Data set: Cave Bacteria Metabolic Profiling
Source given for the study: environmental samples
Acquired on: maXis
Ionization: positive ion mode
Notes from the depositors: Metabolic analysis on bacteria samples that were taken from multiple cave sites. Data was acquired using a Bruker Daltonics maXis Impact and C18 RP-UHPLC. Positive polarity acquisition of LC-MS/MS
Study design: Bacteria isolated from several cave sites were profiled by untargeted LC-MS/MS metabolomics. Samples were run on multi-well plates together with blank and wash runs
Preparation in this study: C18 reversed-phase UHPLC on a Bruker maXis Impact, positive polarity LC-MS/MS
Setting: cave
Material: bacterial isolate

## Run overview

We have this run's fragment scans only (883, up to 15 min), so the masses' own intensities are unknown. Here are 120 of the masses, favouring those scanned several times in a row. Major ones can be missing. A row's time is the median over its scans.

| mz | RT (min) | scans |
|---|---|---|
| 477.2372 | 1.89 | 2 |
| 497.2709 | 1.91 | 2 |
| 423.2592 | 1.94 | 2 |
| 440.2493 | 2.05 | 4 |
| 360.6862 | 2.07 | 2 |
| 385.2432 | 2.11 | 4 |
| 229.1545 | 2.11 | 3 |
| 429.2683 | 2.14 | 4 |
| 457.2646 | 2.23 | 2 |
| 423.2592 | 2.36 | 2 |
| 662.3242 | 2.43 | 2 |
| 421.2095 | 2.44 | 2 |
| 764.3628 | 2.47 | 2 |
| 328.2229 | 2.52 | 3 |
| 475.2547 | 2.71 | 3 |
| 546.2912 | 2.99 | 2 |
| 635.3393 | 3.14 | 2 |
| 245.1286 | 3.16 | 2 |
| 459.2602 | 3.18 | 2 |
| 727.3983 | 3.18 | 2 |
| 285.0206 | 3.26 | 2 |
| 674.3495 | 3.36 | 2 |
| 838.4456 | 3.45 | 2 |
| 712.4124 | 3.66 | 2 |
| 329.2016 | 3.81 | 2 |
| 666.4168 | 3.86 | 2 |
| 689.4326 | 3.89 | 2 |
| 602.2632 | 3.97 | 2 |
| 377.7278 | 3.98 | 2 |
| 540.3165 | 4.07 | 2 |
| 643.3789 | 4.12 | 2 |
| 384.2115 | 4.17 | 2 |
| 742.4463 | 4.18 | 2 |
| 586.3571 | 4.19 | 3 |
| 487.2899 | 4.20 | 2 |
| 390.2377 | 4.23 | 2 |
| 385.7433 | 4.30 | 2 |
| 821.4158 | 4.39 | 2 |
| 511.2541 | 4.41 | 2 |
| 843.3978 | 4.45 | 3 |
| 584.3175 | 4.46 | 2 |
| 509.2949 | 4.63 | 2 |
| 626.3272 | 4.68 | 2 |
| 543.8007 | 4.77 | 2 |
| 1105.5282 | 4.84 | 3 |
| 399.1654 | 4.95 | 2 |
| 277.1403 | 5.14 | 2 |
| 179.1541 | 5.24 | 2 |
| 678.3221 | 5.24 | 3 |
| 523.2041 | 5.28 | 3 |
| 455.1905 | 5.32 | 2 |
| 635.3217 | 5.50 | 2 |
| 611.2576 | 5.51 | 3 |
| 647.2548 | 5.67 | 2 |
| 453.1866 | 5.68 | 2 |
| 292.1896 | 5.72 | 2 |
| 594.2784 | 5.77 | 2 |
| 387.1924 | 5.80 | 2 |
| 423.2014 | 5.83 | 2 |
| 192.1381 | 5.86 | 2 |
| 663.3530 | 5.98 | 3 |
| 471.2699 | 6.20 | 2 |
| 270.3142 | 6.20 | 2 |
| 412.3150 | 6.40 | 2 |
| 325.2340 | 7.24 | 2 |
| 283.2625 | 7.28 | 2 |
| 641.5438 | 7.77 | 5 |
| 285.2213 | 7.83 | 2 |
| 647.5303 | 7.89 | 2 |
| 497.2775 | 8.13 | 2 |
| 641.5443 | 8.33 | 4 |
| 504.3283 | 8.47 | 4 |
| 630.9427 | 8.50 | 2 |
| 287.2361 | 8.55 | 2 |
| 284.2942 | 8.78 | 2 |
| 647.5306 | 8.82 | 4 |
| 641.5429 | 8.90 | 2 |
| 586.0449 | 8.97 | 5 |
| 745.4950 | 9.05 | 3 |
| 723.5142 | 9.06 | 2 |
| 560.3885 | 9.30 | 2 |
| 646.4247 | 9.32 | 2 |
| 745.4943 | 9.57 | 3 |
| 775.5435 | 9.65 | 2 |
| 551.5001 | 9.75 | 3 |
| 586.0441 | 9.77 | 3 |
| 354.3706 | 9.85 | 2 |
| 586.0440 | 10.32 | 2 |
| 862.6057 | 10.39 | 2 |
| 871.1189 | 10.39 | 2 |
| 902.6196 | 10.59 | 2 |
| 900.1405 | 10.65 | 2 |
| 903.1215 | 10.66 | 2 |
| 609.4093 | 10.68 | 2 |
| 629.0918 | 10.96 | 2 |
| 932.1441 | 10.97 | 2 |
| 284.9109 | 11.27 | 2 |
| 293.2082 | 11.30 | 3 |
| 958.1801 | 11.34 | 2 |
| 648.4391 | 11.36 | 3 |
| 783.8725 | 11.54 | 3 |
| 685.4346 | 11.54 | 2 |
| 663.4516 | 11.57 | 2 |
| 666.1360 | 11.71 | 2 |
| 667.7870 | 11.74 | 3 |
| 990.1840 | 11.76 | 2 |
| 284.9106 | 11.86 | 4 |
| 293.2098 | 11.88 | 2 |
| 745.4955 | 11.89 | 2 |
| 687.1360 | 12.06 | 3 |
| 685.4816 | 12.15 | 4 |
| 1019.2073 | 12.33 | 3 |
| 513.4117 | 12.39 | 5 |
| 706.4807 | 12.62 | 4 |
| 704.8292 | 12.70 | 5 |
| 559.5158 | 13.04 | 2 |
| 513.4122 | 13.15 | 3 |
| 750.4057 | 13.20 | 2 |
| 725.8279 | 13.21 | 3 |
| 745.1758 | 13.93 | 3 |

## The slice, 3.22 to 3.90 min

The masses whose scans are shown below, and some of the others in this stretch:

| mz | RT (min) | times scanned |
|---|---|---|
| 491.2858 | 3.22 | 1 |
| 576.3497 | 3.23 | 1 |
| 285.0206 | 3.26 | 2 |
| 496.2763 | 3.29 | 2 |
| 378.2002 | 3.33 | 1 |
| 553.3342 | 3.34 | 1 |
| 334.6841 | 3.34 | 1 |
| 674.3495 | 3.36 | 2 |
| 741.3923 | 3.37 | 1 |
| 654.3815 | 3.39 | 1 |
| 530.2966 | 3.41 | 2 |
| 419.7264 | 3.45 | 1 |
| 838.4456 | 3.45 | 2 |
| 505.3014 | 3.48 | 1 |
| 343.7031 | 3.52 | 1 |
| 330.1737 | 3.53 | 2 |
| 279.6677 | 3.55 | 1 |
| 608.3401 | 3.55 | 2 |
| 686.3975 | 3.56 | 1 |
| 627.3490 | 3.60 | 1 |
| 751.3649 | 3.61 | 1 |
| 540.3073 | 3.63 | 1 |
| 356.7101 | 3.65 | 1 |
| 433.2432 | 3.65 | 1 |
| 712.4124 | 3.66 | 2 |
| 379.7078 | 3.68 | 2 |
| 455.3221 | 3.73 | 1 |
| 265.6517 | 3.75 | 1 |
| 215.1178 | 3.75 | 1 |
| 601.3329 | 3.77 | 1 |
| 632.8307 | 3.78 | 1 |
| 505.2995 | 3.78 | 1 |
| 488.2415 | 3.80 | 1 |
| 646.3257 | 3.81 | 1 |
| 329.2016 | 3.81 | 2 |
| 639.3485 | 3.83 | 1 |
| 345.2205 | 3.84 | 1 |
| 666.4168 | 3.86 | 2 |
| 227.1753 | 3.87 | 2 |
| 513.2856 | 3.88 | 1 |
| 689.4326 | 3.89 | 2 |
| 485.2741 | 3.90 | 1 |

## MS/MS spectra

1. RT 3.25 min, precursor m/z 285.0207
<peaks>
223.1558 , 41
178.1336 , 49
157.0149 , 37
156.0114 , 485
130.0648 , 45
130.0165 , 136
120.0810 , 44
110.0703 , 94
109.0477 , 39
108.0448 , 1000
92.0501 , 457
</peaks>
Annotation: Assigned product ions: 156.0114 C6H6NO2S+, 130.0648 C9H8N+, 130.0165 C4H5ClN3+, 110.0703 C5H8N3+, 108.0448 C6H6NO+, 92.0501 C6H6N+. Likely Sulfachloropyridazine, Nc1ccc(S(=O)(=O)Nc2ccc(Cl)nn2)cc1 (C10H9ClN4O2S, [M+H]+). Confidence 0.87.
Candidates for C10H9ClN4O2S [M+H]+, with the chance of each:
- 0.87 Sulfachloropyridazine, Nc1ccc(S(=O)(=O)Nc2ccc(Cl)nn2)cc1
- 0.04 Sulfaclozine, Nc1ccc(S(=O)(=O)Nc2cncc(Cl)n2)cc1
- 0.09 none of these

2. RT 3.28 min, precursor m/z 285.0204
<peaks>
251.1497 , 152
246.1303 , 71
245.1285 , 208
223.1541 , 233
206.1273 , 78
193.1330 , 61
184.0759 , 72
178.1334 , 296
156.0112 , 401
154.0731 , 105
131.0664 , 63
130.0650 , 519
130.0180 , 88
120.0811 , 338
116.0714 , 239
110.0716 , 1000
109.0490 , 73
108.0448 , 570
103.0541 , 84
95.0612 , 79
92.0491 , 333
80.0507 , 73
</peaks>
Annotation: C10H10ClN4O2S+; most likely C10H9ClN4O2S as [M+H]+. No structure assigned. Confidence 0.93.
Candidates for C10H9ClN4O2S [M+H]+, with the chance of each:
- 0.13 Sulfaclozine, Nc1ccc(S(=O)(=O)Nc2cncc(Cl)n2)cc1
- 0.12 Sulfachloropyridazine, Nc1ccc(S(=O)(=O)Nc2ccc(Cl)nn2)cc1
- 0.04 sulfachlorpyrazine, Nc1ccc(S(=O)(=O)Nc2cnc(Cl)cn2)cc1
- 0.71 none of these

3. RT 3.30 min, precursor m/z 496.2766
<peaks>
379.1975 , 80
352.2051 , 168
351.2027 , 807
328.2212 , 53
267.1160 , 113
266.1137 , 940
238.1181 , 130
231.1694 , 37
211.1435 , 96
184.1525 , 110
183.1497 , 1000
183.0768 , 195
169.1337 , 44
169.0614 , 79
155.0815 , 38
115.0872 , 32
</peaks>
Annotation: C23H38N5O7+; most likely C23H37N5O7 as [M+H]+. No structure assigned. Confidence 0.99.
Candidates for C23H37N5O7 [M+H]+, with the chance of each:
- 0.15 CCC(C)C(NC(=O)C1CCCN1C(=O)CNC(=O)C1CCC(=O)N1)C(=O)NC(C(=O)O)C(C)C (in silico)
- 0.04 CC(C)CC(NC(=O)C1CCCN1C(=O)CNC(=O)C1CCC(=O)N1)C(=O)NC(C(=O)O)C(C)C (in silico)
- 0.81 none of these

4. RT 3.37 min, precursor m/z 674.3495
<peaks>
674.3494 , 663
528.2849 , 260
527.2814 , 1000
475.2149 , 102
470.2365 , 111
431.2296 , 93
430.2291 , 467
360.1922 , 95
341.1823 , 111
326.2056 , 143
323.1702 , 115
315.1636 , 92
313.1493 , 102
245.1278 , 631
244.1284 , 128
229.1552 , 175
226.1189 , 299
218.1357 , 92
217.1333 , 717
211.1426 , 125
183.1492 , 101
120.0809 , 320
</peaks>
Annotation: Likely CC(C)C(NC(=O)C(CO)NC(=O)C(CCC(N)=O)NC(=O)C1CCCN1C(=O)C1CCCN1C(=O)C(N)Cc1ccccc1)C(=O)O or a close isomer (C32H47N7O9, [M+H]+). Confidence 0.72.

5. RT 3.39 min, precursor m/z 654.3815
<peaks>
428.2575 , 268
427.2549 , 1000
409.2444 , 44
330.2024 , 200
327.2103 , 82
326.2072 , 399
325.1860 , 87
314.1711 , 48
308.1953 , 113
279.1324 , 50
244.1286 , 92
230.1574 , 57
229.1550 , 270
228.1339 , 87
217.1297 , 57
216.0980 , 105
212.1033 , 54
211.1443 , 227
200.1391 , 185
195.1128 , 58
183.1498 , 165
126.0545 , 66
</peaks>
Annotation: Fragments: 229.1550 C11H21N2O3+, 211.1443 C11H19N2O2+, 200.1391 C9H18N3O2+. C30H52N7O9+; most likely C30H51N7O9 as [M+H]+. No structure assigned. Confidence 0.97.
Candidates for C30H51N7O9 [M+H]+, with the chance of each:
- 0.18 CCC(C)C(NC(=O)C(N)CC(N)=O)C(=O)N1CCCC1C(=O)N1CCCC1C(=O)NC(CC(C)C)C(=O)NC(C(=O)O)C(C)O
- 0.07 CC(C)CC(NC(=O)C1CCCN1C(=O)C1CCCN1C(=O)C(CC(C)C)NC(=O)C(N)CC(N)=O)C(=O)NC(C(=O)O)C(C)O
- 0.03 CC(C)CC(N)C(=O)NC(CC(N)=O)C(=O)N1CCCC1C(=O)N1CCCC1C(=O)NC(CC(C)C)C(=O)NC(C(=O)O)C(C)O (in silico)
- 0.72 none of these

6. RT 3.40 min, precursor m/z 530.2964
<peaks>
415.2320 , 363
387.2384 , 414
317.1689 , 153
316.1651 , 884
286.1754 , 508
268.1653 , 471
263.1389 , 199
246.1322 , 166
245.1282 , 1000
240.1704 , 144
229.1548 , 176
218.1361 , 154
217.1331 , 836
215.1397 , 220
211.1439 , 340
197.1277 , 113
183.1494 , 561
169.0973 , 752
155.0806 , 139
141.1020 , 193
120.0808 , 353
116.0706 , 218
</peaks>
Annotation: C27H40N5O6+; most likely C27H39N5O6 as [M+H]+. No structure assigned. Confidence 0.99. Class: Polypeptides.
Candidates for C27H39N5O6 [M+H]+, with the chance of each:
- 0.13 CC(NC(=O)C1CCCN1C(=O)C(N)Cc1ccccc1)C(=O)NC(C(=O)N1CCCC1C(=O)O)C(C)C (in silico)
- 0.87 none of these

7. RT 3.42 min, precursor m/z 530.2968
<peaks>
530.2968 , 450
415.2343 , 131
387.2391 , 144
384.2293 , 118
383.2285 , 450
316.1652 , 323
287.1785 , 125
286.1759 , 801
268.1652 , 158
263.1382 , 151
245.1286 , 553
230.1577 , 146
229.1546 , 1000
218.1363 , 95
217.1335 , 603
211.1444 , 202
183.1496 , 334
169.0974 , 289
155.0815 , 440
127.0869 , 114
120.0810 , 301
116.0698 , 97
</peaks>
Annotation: Fragments: 383.2285 C18H31N4O5+, 286.1759 C13H24N3O4+, 245.1286 C14H17N2O2+, 229.1546 C11H21N2O3+, 217.1335 C13H17N2O+, 155.0815 C7H11N2O2+. C27H40N5O6+; most likely C27H39N5O6 as [M+H]+. No structure assigned. Confidence 0.96.

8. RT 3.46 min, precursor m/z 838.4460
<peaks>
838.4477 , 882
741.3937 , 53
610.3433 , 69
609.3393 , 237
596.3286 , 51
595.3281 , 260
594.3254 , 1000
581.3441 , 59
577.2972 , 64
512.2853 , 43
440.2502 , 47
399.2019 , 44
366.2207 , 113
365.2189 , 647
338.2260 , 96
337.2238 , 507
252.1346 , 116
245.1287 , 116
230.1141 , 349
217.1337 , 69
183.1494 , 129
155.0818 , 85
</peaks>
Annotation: [M+H]+ of C41H59N9O10; a weak lead is CCC(C)C(NC(=O)C1CCCN1C(=O)CNC(=O)C1CCCN1C(=O)C(Cc1ccccc1)NC(=O)C1CCCN1)C(=O)N1CCCC1C(=O)NC(CC(N)=O)C(=O)O or something close to it. Confidence 0.52. Class: Peptidomimetics.

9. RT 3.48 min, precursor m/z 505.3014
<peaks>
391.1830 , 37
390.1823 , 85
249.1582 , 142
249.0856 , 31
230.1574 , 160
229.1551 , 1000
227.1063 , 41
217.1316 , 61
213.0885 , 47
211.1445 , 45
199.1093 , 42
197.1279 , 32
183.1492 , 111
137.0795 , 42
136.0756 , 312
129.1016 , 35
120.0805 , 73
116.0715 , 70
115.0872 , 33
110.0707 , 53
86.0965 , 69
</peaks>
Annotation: [M+H]+ of C26H40N4O6; a weak lead is CCC(C)C(NC(=O)C1CCCN1C(=O)C(NC(=O)C(N)Cc1ccc(O)cc1)C(C)CC)C(=O)O or something close to it. Confidence 0.52.
Candidates for C26H40N4O6 [M+H]+, with the chance of each:
- 0.38 CCC(C)C(NC(=O)C1CCCN1C(=O)C(NC(=O)C(N)Cc1ccc(O)cc1)C(C)CC)C(=O)O
- 0.03 CCC(C)C(NC(=O)C1CCCN1C(=O)C(CC(C)C)NC(=O)C(N)Cc1ccc(O)cc1)C(=O)O (in silico)
- 0.03 CCC(C)C(NC(=O)C(N)Cc1ccc(O)cc1)C(=O)N1CCCC1C(=O)NC(CC(C)C)C(=O)O (in silico)
- 0.56 none of these

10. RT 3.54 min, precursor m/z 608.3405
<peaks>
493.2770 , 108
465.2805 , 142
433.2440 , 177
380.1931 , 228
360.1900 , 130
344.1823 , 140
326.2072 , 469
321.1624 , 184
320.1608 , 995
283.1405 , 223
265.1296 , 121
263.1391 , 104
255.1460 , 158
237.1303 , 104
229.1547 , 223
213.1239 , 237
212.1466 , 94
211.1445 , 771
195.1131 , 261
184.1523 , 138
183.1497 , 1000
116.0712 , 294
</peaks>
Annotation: C28H46N7O8+; most likely C28H45N7O8 as [M+H]+. No structure assigned. Confidence 0.85.

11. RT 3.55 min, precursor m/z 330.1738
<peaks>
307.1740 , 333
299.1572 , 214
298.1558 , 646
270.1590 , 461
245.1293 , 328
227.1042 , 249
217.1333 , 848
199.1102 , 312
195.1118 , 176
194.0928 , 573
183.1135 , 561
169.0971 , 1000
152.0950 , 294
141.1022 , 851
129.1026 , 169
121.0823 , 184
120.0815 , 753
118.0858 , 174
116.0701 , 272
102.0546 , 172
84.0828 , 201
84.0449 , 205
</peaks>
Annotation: Low-mass fragments fit 118.0858 C5H12NO2+, 116.0701 C5H10NO2+, 102.0546 C4H8NO2+.

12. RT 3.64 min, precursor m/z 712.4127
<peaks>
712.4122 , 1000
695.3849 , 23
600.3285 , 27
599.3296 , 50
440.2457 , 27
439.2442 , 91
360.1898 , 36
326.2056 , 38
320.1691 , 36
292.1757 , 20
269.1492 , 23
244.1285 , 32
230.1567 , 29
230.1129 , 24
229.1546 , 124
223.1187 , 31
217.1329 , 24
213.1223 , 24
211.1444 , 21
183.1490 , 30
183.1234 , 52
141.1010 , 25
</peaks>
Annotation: Best ion formula, uncertain: C33H56N7O10+. The selected precursor is its M+2 isotope peak. Confidence 0.53.

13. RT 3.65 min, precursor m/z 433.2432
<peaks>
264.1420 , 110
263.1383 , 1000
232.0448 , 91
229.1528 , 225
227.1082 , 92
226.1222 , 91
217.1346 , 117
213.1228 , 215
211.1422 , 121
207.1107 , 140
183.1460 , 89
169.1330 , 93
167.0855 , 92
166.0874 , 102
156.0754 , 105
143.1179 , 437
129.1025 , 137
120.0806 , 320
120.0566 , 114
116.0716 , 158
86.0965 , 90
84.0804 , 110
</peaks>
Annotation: Best ion formula, uncertain: C22H33N4O5+. Another ion of the same compound would help confirm this. Confidence 0.64.

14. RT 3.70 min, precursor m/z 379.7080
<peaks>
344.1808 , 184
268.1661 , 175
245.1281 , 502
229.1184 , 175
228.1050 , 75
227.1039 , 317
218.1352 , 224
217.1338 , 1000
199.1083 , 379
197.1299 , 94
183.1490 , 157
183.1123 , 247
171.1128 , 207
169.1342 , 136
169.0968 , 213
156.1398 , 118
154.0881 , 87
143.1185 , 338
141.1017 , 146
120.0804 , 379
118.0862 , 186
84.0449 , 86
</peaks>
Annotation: Low-mass fragments fit 154.0881 C8H12NO2+, 118.0862 C5H12NO2+.

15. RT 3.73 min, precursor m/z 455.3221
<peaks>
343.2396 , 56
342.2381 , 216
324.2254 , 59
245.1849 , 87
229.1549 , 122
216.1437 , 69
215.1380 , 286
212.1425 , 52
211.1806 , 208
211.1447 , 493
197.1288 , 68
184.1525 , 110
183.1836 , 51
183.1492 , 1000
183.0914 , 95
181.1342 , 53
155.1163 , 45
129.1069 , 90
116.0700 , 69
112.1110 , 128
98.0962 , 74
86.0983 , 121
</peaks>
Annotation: C23H43N4O5+; most likely C23H42N4O5 as [M+H]+. No structure assigned. Confidence 0.84.
Candidates for C23H42N4O5 [M+H]+, with the chance of each:
- 0.08 CCC(C)C(N)C(=O)N1CCCC1C(=O)NC(C(=O)NC(C(=O)O)C(C)CC)C(C)CC (in silico)
- 0.05 CC(C)CC(N)C(=O)N1CCCC1C(=O)NC(CC(C)C)C(=O)NC(CC(C)C)C(=O)O
- 0.87 none of these

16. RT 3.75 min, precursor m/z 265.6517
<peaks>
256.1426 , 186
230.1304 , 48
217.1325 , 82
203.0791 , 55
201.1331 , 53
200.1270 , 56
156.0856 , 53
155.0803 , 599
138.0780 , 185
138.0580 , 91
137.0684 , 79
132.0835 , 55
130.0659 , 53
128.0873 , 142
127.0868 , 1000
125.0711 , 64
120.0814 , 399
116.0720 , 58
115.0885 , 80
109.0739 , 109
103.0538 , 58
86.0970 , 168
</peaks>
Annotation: No annotation.

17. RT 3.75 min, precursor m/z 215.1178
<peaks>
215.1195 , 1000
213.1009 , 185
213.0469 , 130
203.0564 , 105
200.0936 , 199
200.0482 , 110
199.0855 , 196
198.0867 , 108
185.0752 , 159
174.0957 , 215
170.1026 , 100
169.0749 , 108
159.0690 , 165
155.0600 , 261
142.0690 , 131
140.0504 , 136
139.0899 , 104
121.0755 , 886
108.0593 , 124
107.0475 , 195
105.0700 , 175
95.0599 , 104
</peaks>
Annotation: Fragments: 155.0600 C10H7N2+, 121.0755 C7H9N2+. Best ion formula, uncertain: C13H15N2O+.

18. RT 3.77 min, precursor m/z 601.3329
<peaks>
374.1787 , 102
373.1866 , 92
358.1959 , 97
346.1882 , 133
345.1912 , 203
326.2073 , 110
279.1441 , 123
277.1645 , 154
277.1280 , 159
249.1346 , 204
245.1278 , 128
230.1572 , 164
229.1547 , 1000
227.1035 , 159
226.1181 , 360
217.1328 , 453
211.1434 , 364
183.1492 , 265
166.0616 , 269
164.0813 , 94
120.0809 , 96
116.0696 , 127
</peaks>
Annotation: C30H45N6O7+; most likely C30H44N6O7 as [M+H]+. No structure assigned. A better scan would help confirm this. Confidence 0.74.

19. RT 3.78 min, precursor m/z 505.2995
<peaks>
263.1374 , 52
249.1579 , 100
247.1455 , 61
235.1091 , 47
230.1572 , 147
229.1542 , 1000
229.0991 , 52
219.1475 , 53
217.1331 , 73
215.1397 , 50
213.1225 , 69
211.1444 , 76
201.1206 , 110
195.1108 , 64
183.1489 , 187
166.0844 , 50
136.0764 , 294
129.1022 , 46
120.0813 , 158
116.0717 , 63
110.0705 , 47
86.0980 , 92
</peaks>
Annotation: Low-mass fragments fit 116.0717 C5H10NO2+, 86.0980 C5H12N+.

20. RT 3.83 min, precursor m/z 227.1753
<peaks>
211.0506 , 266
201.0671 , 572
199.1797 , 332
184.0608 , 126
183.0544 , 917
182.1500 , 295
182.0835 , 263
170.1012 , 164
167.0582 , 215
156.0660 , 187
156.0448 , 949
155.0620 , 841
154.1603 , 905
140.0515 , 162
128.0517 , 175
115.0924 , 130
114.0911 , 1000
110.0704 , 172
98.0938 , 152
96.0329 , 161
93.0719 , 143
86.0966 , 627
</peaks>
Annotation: Best ion formula, uncertain: C12H23N2O2+. Some main peaks are unassigned, so the spectrum may be mixed.

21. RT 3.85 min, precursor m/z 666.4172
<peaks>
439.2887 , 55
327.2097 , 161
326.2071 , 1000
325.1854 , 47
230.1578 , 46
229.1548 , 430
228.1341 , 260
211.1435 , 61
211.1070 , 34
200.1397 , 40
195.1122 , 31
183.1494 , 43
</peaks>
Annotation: C32H56N7O8+; most likely C32H55N7O8 as [M+H]+. No structure assigned. Confidence 0.72.

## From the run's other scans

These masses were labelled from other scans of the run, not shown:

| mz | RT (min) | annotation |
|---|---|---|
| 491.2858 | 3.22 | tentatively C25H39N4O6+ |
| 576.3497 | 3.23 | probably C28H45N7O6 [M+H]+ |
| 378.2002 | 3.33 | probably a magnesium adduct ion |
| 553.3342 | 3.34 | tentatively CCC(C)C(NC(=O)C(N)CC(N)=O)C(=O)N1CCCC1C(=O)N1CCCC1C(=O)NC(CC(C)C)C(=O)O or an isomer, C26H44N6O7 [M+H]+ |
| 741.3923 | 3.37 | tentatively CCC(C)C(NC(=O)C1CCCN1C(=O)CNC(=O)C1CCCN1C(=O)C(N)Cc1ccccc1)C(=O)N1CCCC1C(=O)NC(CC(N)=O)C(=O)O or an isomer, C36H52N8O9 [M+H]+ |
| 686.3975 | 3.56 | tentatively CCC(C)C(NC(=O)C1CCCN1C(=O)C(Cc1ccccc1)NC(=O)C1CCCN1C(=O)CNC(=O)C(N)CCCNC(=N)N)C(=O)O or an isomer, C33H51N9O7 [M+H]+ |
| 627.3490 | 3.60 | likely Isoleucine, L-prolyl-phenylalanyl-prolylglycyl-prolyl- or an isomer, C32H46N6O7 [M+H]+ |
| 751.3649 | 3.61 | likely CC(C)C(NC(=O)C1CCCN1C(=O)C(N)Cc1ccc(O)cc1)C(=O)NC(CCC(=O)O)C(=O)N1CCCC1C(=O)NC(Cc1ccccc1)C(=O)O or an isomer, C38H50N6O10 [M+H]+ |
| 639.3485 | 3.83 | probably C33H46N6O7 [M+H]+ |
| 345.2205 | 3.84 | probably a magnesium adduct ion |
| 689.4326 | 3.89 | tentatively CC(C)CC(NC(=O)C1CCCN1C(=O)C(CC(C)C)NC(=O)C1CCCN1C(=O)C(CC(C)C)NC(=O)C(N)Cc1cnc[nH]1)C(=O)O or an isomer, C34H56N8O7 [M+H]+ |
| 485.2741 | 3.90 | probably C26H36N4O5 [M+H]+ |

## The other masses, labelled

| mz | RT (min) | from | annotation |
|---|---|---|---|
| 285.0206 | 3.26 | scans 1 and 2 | likely Sulfachloropyridazine, C10H9ClN4O2S [M+H]+, often an added standard |
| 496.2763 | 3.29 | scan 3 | probably C23H37N5O7 [M+H]+ |
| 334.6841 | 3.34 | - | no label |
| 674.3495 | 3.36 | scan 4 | likely CC(C)C(NC(=O)C(CO)NC(=O)C(CCC(N)=O)NC(=O)C1CCCN1C(=O)C1CCCN1C(=O)C(N)Cc1ccccc1)C(=O)O or an isomer, C32H47N7O9 [M+H]+ |
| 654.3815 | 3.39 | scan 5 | probably C30H51N7O9 [M+H]+ |
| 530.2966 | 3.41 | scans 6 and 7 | probably C27H39N5O6 [M+H]+ |
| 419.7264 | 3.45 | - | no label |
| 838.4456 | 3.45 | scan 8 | tentatively CCC(C)C(NC(=O)C1CCCN1C(=O)CNC(=O)C1CCCN1C(=O)C(Cc1ccccc1)NC(=O)C1CCCN1)C(=O)N1CCCC1C(=O)NC(CC(N)=O)C(=O)O or an isomer, C41H59N9O10 [M+H]+ |
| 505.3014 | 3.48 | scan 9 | tentatively CCC(C)C(NC(=O)C1CCCN1C(=O)C(NC(=O)C(N)Cc1ccc(O)cc1)C(C)CC)C(=O)O or an isomer, C26H40N4O6 [M+H]+ |
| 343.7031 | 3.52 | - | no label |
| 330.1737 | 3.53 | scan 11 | no label |
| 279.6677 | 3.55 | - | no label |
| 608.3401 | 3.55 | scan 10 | probably C28H45N7O8 [M+H]+ |
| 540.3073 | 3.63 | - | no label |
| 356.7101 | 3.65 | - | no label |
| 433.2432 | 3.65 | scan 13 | tentatively C22H33N4O5+ |
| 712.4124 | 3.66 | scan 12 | perhaps an isotope peak of C33H56N7O10+ |
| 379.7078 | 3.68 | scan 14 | no label |
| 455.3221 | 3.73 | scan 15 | probably C23H42N4O5 [M+H]+ |
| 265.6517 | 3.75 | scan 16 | no label |
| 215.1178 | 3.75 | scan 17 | tentatively C13H15N2O+ |
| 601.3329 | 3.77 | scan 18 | probably C30H44N6O7 [M+H]+ |
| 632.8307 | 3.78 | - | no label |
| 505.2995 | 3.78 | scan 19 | no label |
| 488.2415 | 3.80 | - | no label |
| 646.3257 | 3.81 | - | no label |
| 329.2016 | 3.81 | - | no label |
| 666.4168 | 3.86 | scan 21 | probably C32H55N7O8 [M+H]+ |
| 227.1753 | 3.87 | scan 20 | tentatively C12H23N2O2+ (the spectrum may be mixed) |
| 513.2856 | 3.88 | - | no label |